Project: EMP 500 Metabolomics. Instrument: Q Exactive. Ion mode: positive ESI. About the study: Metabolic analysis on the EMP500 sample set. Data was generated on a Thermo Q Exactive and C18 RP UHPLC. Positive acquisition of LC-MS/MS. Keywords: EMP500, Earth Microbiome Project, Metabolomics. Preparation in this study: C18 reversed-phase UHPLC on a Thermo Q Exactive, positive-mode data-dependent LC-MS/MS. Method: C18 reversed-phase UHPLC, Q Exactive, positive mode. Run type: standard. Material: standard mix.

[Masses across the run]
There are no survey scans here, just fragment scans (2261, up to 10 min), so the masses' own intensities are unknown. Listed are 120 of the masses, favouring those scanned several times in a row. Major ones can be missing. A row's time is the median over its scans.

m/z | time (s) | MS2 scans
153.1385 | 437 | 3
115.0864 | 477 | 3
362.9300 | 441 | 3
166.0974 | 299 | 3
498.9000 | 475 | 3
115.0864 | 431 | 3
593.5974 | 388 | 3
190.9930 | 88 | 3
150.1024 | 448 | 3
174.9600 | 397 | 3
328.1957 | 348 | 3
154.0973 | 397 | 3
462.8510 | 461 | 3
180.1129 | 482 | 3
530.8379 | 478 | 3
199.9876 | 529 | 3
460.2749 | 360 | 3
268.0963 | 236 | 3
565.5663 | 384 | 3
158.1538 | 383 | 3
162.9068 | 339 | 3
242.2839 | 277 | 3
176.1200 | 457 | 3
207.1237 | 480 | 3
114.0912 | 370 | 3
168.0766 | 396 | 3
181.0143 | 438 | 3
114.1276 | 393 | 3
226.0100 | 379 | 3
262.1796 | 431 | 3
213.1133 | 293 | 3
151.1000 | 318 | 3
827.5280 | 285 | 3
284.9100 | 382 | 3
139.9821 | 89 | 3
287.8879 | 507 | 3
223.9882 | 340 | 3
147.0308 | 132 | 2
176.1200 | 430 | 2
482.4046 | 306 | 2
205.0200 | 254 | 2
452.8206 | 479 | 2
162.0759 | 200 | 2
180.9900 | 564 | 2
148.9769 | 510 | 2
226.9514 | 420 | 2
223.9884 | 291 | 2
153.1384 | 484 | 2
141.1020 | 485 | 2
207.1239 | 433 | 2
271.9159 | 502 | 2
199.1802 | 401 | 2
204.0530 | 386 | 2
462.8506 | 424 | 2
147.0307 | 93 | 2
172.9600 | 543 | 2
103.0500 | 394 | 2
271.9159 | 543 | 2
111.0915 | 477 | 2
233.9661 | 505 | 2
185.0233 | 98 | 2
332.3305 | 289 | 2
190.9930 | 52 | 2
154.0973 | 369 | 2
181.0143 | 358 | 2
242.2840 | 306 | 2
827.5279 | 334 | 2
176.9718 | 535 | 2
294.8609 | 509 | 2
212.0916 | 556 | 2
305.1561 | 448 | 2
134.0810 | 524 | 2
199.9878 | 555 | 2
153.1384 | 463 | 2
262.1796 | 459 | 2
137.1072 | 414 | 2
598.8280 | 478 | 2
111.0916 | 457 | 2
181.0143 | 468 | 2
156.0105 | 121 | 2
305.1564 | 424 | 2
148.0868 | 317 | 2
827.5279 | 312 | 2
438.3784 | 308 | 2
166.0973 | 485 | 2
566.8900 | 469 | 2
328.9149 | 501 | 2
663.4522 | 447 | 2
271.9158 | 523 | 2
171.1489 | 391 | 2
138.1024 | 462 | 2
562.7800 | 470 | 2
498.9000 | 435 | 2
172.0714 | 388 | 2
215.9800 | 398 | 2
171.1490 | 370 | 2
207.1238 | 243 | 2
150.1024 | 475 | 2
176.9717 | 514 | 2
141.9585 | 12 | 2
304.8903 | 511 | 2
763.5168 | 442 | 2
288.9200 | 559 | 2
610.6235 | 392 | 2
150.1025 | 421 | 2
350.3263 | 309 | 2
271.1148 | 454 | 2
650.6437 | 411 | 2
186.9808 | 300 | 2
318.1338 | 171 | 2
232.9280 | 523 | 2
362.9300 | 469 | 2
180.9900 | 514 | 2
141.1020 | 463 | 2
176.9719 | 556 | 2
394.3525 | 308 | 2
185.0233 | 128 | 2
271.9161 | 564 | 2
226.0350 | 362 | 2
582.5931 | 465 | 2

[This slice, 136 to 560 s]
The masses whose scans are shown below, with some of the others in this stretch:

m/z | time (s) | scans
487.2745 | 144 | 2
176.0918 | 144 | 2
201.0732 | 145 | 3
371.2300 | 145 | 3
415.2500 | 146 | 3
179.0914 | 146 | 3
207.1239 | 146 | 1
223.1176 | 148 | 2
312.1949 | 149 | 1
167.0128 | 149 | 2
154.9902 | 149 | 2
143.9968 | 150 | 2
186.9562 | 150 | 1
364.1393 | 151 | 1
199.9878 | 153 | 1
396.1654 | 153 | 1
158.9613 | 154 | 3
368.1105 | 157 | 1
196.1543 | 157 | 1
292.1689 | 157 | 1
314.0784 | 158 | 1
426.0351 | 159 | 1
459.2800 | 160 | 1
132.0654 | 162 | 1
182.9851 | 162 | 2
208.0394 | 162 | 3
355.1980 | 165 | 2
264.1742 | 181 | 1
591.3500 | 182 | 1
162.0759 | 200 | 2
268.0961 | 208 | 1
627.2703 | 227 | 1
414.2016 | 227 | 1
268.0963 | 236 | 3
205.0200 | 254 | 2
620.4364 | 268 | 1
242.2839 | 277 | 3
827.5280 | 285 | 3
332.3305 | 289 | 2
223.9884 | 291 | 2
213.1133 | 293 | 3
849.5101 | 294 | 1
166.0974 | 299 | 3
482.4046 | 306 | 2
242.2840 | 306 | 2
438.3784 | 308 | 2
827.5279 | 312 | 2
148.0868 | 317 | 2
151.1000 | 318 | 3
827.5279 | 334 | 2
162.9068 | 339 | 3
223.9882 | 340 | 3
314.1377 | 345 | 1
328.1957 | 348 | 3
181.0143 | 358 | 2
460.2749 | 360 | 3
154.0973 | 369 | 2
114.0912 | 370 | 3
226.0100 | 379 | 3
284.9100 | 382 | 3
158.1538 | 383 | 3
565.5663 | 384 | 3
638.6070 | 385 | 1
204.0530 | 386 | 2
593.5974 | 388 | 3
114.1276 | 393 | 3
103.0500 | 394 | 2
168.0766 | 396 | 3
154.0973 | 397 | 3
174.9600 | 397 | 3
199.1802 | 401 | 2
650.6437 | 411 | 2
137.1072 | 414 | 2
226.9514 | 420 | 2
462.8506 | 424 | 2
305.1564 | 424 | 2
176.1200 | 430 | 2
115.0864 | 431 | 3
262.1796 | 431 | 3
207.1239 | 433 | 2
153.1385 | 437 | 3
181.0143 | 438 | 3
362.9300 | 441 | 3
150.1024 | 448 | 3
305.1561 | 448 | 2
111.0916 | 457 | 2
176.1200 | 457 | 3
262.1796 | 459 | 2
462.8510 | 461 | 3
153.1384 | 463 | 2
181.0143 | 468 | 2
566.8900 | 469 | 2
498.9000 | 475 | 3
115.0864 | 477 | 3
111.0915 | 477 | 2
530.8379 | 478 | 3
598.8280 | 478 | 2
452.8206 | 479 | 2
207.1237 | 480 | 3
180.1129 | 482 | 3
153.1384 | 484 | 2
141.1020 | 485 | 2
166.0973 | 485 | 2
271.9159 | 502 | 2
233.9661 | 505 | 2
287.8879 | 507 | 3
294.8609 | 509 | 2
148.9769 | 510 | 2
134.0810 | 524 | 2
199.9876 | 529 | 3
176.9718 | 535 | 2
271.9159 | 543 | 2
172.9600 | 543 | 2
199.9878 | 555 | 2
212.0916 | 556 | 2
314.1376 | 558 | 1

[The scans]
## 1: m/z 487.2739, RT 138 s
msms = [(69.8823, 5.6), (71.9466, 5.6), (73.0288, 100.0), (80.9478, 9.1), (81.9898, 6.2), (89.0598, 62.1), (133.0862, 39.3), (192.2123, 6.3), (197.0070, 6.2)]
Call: Fragment formulas: 133.0862 C6H13O3+, 89.0598 C4H9O2+, 73.0288 C3H5O2+. Best ion formula, uncertain: C21H43O12+. (p = 0.54).
Structure candidates for C21H42O12 [M+H]+, most likely first:
O=COCCOCCOCCOCCOCCOCCOCCOCCOCCOCCO (in silico) (0.14)
something else (0.86)

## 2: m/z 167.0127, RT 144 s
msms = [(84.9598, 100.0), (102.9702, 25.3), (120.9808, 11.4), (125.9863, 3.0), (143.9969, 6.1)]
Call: Reads as inorganic or metal-containing ion. (p = 0.80)

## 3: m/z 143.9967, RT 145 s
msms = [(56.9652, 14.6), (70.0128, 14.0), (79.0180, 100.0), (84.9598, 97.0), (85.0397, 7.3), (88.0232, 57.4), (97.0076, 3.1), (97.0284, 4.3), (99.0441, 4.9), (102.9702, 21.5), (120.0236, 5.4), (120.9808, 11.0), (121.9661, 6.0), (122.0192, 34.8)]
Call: Fragments with one fitting formula: 79.0180 C5H3O+.

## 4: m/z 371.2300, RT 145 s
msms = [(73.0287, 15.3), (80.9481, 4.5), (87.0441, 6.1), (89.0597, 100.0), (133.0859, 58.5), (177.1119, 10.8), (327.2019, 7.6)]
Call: Fragments with one fitting formula: 133.0859 C6H13O3+, 89.0597 C4H9O2+, 87.0441 C4H7O2+, 73.0287 C3H5O2+.

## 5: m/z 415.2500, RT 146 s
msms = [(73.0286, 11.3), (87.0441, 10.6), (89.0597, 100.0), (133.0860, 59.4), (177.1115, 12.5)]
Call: Ranked ion formulas (unconfirmed): C22H39O5S+, score 0.82. If right, neutral C22H38O5S, [M+H]+. If C22H39O5S+: assigned product ions: 87.0441 C4H7O2+, 73.0286 C3H5O2+.

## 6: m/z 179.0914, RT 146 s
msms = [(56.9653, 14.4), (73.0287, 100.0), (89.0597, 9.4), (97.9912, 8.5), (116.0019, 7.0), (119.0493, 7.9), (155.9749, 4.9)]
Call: Peaks explained: 89.0597 C4H9O2+, 73.0287 C3H5O2+. Best ion formula, uncertain: C7H15O5+. (p = 0.63).
Structure candidates for C7H14O5 [M+H]+, most likely first:
2-[2-(2-hydroxyethoxy)ethoxy]ethyl formate, O=COCCOCCOCCO (0.40)
something else (0.60)

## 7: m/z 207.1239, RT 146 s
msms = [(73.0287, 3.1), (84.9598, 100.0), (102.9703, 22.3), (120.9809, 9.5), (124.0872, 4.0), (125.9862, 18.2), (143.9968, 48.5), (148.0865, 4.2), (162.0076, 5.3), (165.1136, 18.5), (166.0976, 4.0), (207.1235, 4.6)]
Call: Mass differences fit C2H2O to 165.1136. Best ion formula, uncertain: C10H15N4O+. The call may need more than this one scan. Some main peaks are unassigned, so the spectrum may be mixed.

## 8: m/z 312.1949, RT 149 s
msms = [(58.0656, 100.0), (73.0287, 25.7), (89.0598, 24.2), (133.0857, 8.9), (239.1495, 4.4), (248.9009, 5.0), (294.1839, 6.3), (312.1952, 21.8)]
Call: Assigned product ions: 73.0287 C3H5O2+, 58.0656 C3H8N+. Ion C20H26NO2+, likely [M+H]+ of C20H25NO2; structure open. (p = 0.73)

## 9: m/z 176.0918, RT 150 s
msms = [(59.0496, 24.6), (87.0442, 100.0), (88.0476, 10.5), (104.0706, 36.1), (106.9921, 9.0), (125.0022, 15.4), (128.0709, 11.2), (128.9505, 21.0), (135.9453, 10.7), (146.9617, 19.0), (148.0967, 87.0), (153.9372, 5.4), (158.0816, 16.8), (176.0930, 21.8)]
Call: Mass differences fit H2O to 158.0816, CO to 148.0967. Assigned ions: 148.0967 C6H14NO3+, 104.0706 C4H10NO2+, 87.0442 C4H7O2+, 59.0496 C3H7O+. Best ion formula, uncertain: C7H14NO4+. (p = 0.55)

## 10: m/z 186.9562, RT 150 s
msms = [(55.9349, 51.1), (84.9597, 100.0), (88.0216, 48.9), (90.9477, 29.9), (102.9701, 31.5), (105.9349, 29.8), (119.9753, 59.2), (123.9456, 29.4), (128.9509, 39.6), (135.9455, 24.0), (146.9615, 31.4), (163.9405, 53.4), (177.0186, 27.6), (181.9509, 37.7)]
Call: Reads as inorganic or metal-containing ion. (p = 0.80)

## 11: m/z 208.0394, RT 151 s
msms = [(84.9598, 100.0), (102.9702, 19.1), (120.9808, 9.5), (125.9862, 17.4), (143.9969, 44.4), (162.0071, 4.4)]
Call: Reads as calcium adduct ion (CaC7H10N3O2+). (p = 0.80)

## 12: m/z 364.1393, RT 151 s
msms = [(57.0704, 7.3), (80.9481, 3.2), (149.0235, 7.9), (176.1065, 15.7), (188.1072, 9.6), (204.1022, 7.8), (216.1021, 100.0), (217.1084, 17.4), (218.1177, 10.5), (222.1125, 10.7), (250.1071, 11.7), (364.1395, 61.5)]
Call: Fragments with one fitting formula: 57.0704 C4H9+. Ranked ion formulas (unconfirmed): C18H22NO7+, score 0.24.

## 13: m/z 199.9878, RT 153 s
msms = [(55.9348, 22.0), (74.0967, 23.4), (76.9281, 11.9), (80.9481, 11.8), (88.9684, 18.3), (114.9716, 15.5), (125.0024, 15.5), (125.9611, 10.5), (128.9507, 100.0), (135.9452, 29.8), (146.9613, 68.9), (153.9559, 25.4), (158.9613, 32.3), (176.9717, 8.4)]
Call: Reads as inorganic or metal-containing ion. (p = 0.80)

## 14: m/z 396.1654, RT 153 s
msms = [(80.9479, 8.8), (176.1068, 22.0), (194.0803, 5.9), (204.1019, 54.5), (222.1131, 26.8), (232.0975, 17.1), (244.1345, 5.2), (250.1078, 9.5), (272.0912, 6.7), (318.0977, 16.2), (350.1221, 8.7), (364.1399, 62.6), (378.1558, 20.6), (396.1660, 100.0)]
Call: Mass differences fit H2O to 378.1558, CH4O to 364.1399, C6H10O4 to 250.1078. Ranked ion formulas (unconfirmed): C19H26NO8+, score 0.61. If right, neutral C19H25NO8, [M+H]+. If C19H26NO8+: assigned product ions: 364.1399 C18H22NO7+, 222.1131 C12H16NO3+, 204.1019 C12H14NO2+, 176.1068 C11H14NO+.

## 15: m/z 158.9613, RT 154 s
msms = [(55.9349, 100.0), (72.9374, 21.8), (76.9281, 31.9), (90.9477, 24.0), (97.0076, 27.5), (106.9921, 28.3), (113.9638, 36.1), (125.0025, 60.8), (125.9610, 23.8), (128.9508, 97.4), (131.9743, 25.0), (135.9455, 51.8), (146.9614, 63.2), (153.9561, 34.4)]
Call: Reads as salt cluster ion. (p = 0.80)

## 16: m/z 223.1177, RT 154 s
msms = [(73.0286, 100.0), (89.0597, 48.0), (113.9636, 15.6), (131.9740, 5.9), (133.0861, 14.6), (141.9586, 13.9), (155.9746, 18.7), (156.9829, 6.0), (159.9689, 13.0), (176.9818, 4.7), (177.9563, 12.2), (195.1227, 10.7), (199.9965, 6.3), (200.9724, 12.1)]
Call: Mass differences fit CO to 195.1227. Peaks explained: 133.0861 C6H13O3+, 89.0597 C4H9O2+, 73.0286 C3H5O2+. Tentatively 2-[2-[2-(2-hydroxyethoxy)ethoxy]ethoxy]ethyl formate, O=COCCOCCOCCOCCO (C9H18O6, [M+H]+). (p = 0.51). Class: Carboxylic acids and derivatives.
Structure candidates for C9H18O6 [M+H]+, most likely first:
2-[2-[2-(2-hydroxyethoxy)ethoxy]ethoxy]ethyl formate, O=COCCOCCOCCOCCO (0.51)
something else (0.49)

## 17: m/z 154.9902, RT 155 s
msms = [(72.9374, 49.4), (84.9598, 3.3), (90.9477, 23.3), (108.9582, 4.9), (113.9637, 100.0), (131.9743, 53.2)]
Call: Reads as inorganic or metal-containing ion. (p = 0.80)

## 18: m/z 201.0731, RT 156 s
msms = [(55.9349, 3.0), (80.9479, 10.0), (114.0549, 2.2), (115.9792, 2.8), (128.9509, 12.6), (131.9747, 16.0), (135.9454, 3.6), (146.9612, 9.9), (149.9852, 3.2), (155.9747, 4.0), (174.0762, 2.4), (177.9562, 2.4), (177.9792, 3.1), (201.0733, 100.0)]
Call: Reads as inorganic or metal-containing ion. (p = 0.80)

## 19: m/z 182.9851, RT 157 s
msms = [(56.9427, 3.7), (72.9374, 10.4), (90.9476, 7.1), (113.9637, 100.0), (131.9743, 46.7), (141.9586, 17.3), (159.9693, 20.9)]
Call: Reads as inorganic or metal-containing ion. (p = 0.80)

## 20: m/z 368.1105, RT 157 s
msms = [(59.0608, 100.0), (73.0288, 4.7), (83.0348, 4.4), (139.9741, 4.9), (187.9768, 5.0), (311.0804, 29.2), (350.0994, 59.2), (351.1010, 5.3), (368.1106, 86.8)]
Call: Best ion formula, uncertain: C18H19NNaO6+. A better scan would help confirm this.

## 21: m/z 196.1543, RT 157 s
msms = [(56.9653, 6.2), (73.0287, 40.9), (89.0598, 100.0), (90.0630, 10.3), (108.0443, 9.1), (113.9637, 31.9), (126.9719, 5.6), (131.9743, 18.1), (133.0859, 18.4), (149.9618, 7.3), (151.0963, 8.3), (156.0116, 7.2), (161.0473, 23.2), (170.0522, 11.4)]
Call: Best ion formula, uncertain: C8H22NO4+. A better scan would help confirm this. (p = 0.72)

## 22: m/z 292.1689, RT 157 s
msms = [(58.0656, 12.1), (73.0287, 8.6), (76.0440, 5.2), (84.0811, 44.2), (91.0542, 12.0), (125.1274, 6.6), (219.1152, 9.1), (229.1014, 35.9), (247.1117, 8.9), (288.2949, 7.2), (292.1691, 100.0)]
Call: Fragment formulas: 247.1117 C18H15O+, 229.1014 C18H13+, 91.0542 C7H7+, 84.0811 C5H10N+, 58.0656 C3H8N+. Ion C20H22NO+, likely [M+H]+ of C20H21NO; structure open. (p = 0.92). Class: Dibenzocycloheptenes.
Structure candidates for C20H21NO [M+H]+, most likely first:
CN(C)CCC=C1c2ccccc2C2OC2c2ccccc21 (0.22)
CN(C)CCC=C1c2ccccc2CC(=O)c2ccccc21 (in silico) (0.06)
CN(C)CC1CC2=C(O1)c1ccccc1Cc1ccccc12 (0.03)
something else (0.69)

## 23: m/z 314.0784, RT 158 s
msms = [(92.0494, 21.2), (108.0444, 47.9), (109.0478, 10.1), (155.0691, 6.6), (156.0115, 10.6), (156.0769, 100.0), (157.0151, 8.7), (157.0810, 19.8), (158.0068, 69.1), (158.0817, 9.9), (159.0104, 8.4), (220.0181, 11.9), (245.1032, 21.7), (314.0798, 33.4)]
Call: Best ion formula, uncertain: C18H13NNaO3+. This ion alone may not settle the call.

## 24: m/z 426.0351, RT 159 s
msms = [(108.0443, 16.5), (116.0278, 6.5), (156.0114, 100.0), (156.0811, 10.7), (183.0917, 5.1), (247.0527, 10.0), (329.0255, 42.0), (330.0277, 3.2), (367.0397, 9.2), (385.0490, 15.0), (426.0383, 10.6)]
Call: Assigned ions: 247.0527 C12H11N2O2S+, 156.0811 C11H10N+, 156.0114 C6H6NO2S+, 116.0278 C3H6N3S+, 108.0443 C6H6NO+. Ion C15H16N5O4S3+, likely [M+H]+ of C15H15N5O4S3; structure open. (p = 0.98). Class: Benzene and substituted derivatives.
Structure candidates for C15H15N5O4S3 [M+H]+, most likely first:
Cc1nnc(NS(=O)(=O)c2ccc(NS(=O)(=O)c3ccc(N)cc3)cc2)s1 (in silico) (0.22)
something else (0.78)

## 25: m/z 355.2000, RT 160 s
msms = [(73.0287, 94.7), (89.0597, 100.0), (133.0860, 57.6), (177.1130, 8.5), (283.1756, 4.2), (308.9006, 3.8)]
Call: Best ion formula, uncertain: C21H27N2O3+. A better scan would help confirm this. (p = 0.60)

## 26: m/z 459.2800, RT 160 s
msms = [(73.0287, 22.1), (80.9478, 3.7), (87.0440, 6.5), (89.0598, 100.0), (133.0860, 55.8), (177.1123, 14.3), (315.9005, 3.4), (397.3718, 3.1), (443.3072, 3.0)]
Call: Peaks explained: 133.0860 C6H13O3+, 89.0598 C4H9O2+, 73.0287 C3H5O2+. Tentatively decaethylene glycol, OCCOCCOCCOCCOCCOCCOCCOCCOCCOCCO (C20H42O11, [M+H]+). (p = 0.66). Class: Organooxygen compounds.
Structure candidates for C20H42O11 [M+H]+, most likely first:
decaethylene glycol, OCCOCCOCCOCCOCCOCCOCCOCCOCCOCCO (0.66)
something else (0.34)

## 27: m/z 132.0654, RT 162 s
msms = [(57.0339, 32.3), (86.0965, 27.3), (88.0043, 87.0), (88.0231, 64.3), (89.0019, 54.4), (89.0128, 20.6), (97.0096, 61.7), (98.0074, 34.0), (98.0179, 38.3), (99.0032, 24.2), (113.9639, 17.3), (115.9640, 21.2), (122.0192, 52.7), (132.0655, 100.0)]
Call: Mass differences fit C2H5NO2 to 57.0339. Best ion formula, uncertain: C5H10NO3+. The call may need more than this one scan. Some main peaks are unassigned, so the spectrum may be mixed.

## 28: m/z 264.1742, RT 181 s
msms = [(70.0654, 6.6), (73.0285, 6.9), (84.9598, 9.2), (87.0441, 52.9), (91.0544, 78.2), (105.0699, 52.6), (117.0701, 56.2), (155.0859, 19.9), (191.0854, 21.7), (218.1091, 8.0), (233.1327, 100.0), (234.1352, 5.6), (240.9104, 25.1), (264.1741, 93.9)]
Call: Composition C19H22N+; not identified further. (p = 1.00) Class: Dibenzocycloheptenes.

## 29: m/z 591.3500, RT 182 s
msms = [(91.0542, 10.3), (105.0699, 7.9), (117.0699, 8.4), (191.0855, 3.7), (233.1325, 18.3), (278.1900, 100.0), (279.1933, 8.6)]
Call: Fragments with one fitting formula: 117.0699 C9H9+, 105.0699 C8H9+, 91.0542 C7H7+.

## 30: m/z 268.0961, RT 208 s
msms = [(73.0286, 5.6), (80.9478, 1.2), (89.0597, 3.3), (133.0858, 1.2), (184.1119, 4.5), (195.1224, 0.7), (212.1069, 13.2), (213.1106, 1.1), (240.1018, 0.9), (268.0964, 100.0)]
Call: Assigned ions: 240.1018 C15H14NO2+, 212.1069 C14H14NO+, 184.1119 C13H14N+, 73.0286 C3H5O2+. Composition C16H14NO3+; not identified further. (p = 0.99) Class: Coumarins and derivatives.

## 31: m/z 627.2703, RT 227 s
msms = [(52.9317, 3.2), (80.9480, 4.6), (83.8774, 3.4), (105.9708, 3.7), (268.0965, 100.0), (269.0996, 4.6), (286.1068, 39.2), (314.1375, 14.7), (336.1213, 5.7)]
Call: Assigned ions: 286.1068 C16H16NO4+, 268.0965 C16H14NO3+. Composition C36H39N2O8+; not identified further. (p = 0.99) Class: Coumarins and derivatives.

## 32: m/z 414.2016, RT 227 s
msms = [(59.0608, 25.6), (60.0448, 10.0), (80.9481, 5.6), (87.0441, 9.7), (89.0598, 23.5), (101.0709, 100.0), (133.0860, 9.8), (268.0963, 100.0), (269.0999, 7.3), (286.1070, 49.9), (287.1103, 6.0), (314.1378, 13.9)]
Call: Fragments: 268.0963 C16H14NO3+, 101.0709 C4H9N2O+. Ion C22H28N3O5+; neutral C22H27N3O5, RDBE 11; structure open.

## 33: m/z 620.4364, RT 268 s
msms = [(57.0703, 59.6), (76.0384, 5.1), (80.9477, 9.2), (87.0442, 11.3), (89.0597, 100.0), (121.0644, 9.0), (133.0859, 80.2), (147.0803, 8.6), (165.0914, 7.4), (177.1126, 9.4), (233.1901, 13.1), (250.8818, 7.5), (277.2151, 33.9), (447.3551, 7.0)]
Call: Fragments: 233.1901 C16H25O+, 133.0859 C6H13O3+, 89.0597 C4H9O2+, 57.0703 C4H9+. Composition C32H62NO10+; not identified further. (p = 1.00)

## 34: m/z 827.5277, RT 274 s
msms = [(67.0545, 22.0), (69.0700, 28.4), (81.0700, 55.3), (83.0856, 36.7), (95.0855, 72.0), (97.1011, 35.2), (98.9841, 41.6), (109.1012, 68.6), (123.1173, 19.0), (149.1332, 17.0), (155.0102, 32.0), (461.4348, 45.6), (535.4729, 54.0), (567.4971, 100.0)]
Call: Fragments with one fitting formula: 109.1012 C8H13+, 97.1011 C7H13+, 95.0855 C7H11+, 83.0856 C6H11+, 81.0700 C6H9+.

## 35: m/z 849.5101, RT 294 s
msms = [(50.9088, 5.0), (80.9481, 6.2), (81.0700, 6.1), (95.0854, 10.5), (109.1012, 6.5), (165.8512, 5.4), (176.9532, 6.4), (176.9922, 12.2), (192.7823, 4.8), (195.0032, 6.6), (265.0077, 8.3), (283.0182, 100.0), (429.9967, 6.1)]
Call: Fragments with one fitting formula: 109.1012 C8H13+, 95.0854 C7H11+, 81.0700 C6H9+.

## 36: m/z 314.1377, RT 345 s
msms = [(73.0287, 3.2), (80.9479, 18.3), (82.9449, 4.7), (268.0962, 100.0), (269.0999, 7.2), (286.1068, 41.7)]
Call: Assigned product ions: 286.1068 C16H16NO4+, 268.0962 C16H14NO3+. Composition C18H20NO4+; not identified further. (p = 1.00) Class: Coumarins and derivatives.

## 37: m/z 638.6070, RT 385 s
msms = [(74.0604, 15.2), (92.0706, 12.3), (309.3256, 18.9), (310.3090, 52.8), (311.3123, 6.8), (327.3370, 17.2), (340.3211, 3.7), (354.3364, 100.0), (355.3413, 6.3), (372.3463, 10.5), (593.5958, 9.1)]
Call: Fragments: 372.3463 C22H46NO3+, 354.3364 C22H44NO2+, 92.0706 C3H10NO2+, 74.0604 C3H8NO+. Composition C40H80NO4+; not identified further. (p = 0.97).
Structure candidates for C40H79NO4 [M+H]+, most likely first:
2-[2-hydroxyethyl(octadecanoyl)amino]ethyl octadecanoate, CCCCCCCCCCCCCCCCCC(=O)OCCN(CCO)C(=O)CCCCCCCCCCCCCCCCC (0.17)
something else (0.83)

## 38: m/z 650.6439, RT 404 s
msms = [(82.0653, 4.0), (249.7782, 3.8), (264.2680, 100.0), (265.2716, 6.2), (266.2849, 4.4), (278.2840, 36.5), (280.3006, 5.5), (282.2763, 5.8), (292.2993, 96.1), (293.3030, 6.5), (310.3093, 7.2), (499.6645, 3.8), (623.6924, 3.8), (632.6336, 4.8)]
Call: Peaks explained: 292.2993 C20H38N+, 278.2840 C19H36N+, 264.2680 C18H34N+. [M+H]+ of Cer 42:1;O2, C42H83NO3. (p = 1.00)

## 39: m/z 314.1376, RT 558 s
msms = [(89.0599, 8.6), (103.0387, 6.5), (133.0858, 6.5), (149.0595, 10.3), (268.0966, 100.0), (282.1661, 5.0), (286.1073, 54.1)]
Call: Mass differences fit C2H4 to 286.1073, C2H6O to 268.0966. Fragments: 286.1073 C16H16NO4+, 268.0966 C16H14NO3+, 149.0595 C9H9O2+, 103.0387 C4H7O3+. [M+H]+ of C18H19NO4; probably Coumarin 314, CCOC(=O)c1cc2cc3c4c(c2oc1=O)CCCN4CCC3 or a near isomer. (p = 0.81). Class: Coumarins and derivatives.
Structure candidates for C18H19NO4 [M+H]+, most likely first:
Coumarin 314, CCOC(=O)c1cc2cc3c4c(c2oc1=O)CCCN4CCC3 (0.46)
something else (0.54)

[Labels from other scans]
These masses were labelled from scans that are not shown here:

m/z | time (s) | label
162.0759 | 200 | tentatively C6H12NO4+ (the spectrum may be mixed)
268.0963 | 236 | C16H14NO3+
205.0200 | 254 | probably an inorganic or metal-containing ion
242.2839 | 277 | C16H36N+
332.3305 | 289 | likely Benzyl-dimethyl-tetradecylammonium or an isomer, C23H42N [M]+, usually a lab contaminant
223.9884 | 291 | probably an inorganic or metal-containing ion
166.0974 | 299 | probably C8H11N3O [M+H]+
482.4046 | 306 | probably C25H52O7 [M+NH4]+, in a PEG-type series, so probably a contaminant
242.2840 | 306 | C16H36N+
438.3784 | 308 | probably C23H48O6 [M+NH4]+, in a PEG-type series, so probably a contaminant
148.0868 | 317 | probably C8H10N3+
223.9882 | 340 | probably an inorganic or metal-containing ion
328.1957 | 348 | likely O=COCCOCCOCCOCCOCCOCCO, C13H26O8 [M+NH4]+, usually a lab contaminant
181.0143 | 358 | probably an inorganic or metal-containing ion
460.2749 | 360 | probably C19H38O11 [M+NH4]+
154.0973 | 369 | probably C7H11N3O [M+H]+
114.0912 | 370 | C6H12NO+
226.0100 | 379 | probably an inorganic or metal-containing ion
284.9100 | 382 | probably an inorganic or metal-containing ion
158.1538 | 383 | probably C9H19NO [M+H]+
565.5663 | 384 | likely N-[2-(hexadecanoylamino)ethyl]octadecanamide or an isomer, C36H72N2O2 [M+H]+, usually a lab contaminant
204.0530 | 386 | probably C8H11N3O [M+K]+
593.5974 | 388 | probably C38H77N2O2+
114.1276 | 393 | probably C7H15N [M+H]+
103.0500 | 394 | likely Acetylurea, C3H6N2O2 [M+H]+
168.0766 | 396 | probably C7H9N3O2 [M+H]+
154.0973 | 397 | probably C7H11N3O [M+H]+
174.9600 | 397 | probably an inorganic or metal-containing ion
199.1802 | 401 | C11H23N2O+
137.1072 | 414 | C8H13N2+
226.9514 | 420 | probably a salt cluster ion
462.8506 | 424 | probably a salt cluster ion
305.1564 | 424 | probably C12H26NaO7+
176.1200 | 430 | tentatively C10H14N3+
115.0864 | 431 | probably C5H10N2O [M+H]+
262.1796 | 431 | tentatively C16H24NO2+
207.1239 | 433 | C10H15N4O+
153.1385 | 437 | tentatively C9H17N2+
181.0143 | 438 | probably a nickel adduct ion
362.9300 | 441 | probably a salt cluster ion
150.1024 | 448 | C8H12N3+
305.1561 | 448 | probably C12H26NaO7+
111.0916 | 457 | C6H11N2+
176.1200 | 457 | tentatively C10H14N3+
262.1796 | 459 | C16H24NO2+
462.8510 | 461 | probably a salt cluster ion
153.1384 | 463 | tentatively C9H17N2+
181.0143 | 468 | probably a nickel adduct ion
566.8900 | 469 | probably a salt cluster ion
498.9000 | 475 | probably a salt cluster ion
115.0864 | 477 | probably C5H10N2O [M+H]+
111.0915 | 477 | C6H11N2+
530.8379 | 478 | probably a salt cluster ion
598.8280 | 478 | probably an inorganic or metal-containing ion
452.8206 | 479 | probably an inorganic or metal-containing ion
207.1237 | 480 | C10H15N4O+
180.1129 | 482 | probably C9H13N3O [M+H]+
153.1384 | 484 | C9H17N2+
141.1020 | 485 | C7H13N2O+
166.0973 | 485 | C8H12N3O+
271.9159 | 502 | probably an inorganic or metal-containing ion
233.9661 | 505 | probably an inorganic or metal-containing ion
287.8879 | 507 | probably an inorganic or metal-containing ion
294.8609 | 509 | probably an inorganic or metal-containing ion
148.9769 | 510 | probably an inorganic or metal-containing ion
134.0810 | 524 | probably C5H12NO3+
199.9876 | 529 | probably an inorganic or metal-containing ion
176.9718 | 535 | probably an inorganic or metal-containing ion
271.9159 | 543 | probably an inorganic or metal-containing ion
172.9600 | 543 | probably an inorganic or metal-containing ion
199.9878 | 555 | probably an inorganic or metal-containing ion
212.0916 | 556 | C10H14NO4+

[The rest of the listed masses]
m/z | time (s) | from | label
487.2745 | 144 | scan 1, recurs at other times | tentatively C21H43O12+ (perhaps background, or a peak's tail)
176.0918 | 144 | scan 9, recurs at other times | tentatively C7H14NO4+ (perhaps background, or a peak's tail)
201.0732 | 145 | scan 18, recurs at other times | probably an inorganic or metal-containing ion (perhaps background, or a peak's tail)
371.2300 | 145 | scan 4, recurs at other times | unlabelled (perhaps background, or a peak's tail)
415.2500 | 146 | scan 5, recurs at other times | unlabelled (perhaps background, or a peak's tail)
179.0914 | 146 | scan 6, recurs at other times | tentatively C7H15O5+ (perhaps background, or a peak's tail)
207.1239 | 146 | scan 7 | tentatively C10H15N4O+ (the spectrum may be mixed)
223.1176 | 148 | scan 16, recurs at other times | tentatively 2-[2-[2-(2-hydroxyethoxy)ethoxy]ethoxy]ethyl formate, C9H18O6 [M+H]+, usually a lab contaminant (perhaps background, or a peak's tail)
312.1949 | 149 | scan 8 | probably C20H25NO2 [M+H]+
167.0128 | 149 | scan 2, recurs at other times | probably an inorganic or metal-containing ion (perhaps background, or a peak's tail)
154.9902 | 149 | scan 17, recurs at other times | probably an inorganic or metal-containing ion (perhaps background, or a peak's tail)
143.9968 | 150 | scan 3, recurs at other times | unlabelled (perhaps background, or a peak's tail)
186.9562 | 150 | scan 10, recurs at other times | probably an inorganic or metal-containing ion (perhaps background, or a peak's tail)
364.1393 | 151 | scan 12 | unlabelled
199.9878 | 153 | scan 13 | probably an inorganic or metal-containing ion
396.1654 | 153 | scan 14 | unlabelled
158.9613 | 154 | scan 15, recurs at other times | probably a salt cluster ion (perhaps background, or a peak's tail)
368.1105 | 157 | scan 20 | tentatively C18H19NNaO6+
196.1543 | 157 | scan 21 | tentatively C8H22NO4+
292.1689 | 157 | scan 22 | probably C20H21NO [M+H]+
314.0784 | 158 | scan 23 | tentatively C18H13NNaO3+
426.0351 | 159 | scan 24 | probably C15H15N5O4S3 [M+H]+
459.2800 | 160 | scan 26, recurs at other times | tentatively decaethylene glycol, C20H42O11 [M+H]+, usually a lab contaminant (perhaps background, or a peak's tail)
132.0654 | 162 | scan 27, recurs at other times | tentatively C5H10NO3+ (the spectrum may be mixed) (perhaps background, or a peak's tail)
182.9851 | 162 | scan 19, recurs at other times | probably an inorganic or metal-containing ion (perhaps background, or a peak's tail)
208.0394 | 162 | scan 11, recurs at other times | probably a calcium adduct ion (perhaps background, or a peak's tail)
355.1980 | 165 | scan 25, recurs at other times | tentatively C21H27N2O3+ (perhaps background, or a peak's tail)
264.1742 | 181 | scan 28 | C19H22N+
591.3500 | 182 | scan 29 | unlabelled
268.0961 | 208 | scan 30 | C16H14NO3+
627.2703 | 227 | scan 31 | C36H39N2O8+
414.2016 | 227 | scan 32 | C22H28N3O5+
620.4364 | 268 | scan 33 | C32H62NO10+, in a PEG-type series, so probably a contaminant
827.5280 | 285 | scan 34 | unlabelled
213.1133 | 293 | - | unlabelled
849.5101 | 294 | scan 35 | unlabelled
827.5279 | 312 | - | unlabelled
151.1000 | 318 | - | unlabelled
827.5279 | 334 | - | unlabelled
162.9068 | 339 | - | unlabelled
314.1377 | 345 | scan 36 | C18H20NO4+
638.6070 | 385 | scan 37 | C40H80NO4+
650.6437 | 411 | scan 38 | Cer 42:1;O2, C42H83NO3 [M+H]+
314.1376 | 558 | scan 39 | likely Coumarin 314 or an isomer, C18H19NO4 [M+H]+, usually a lab contaminant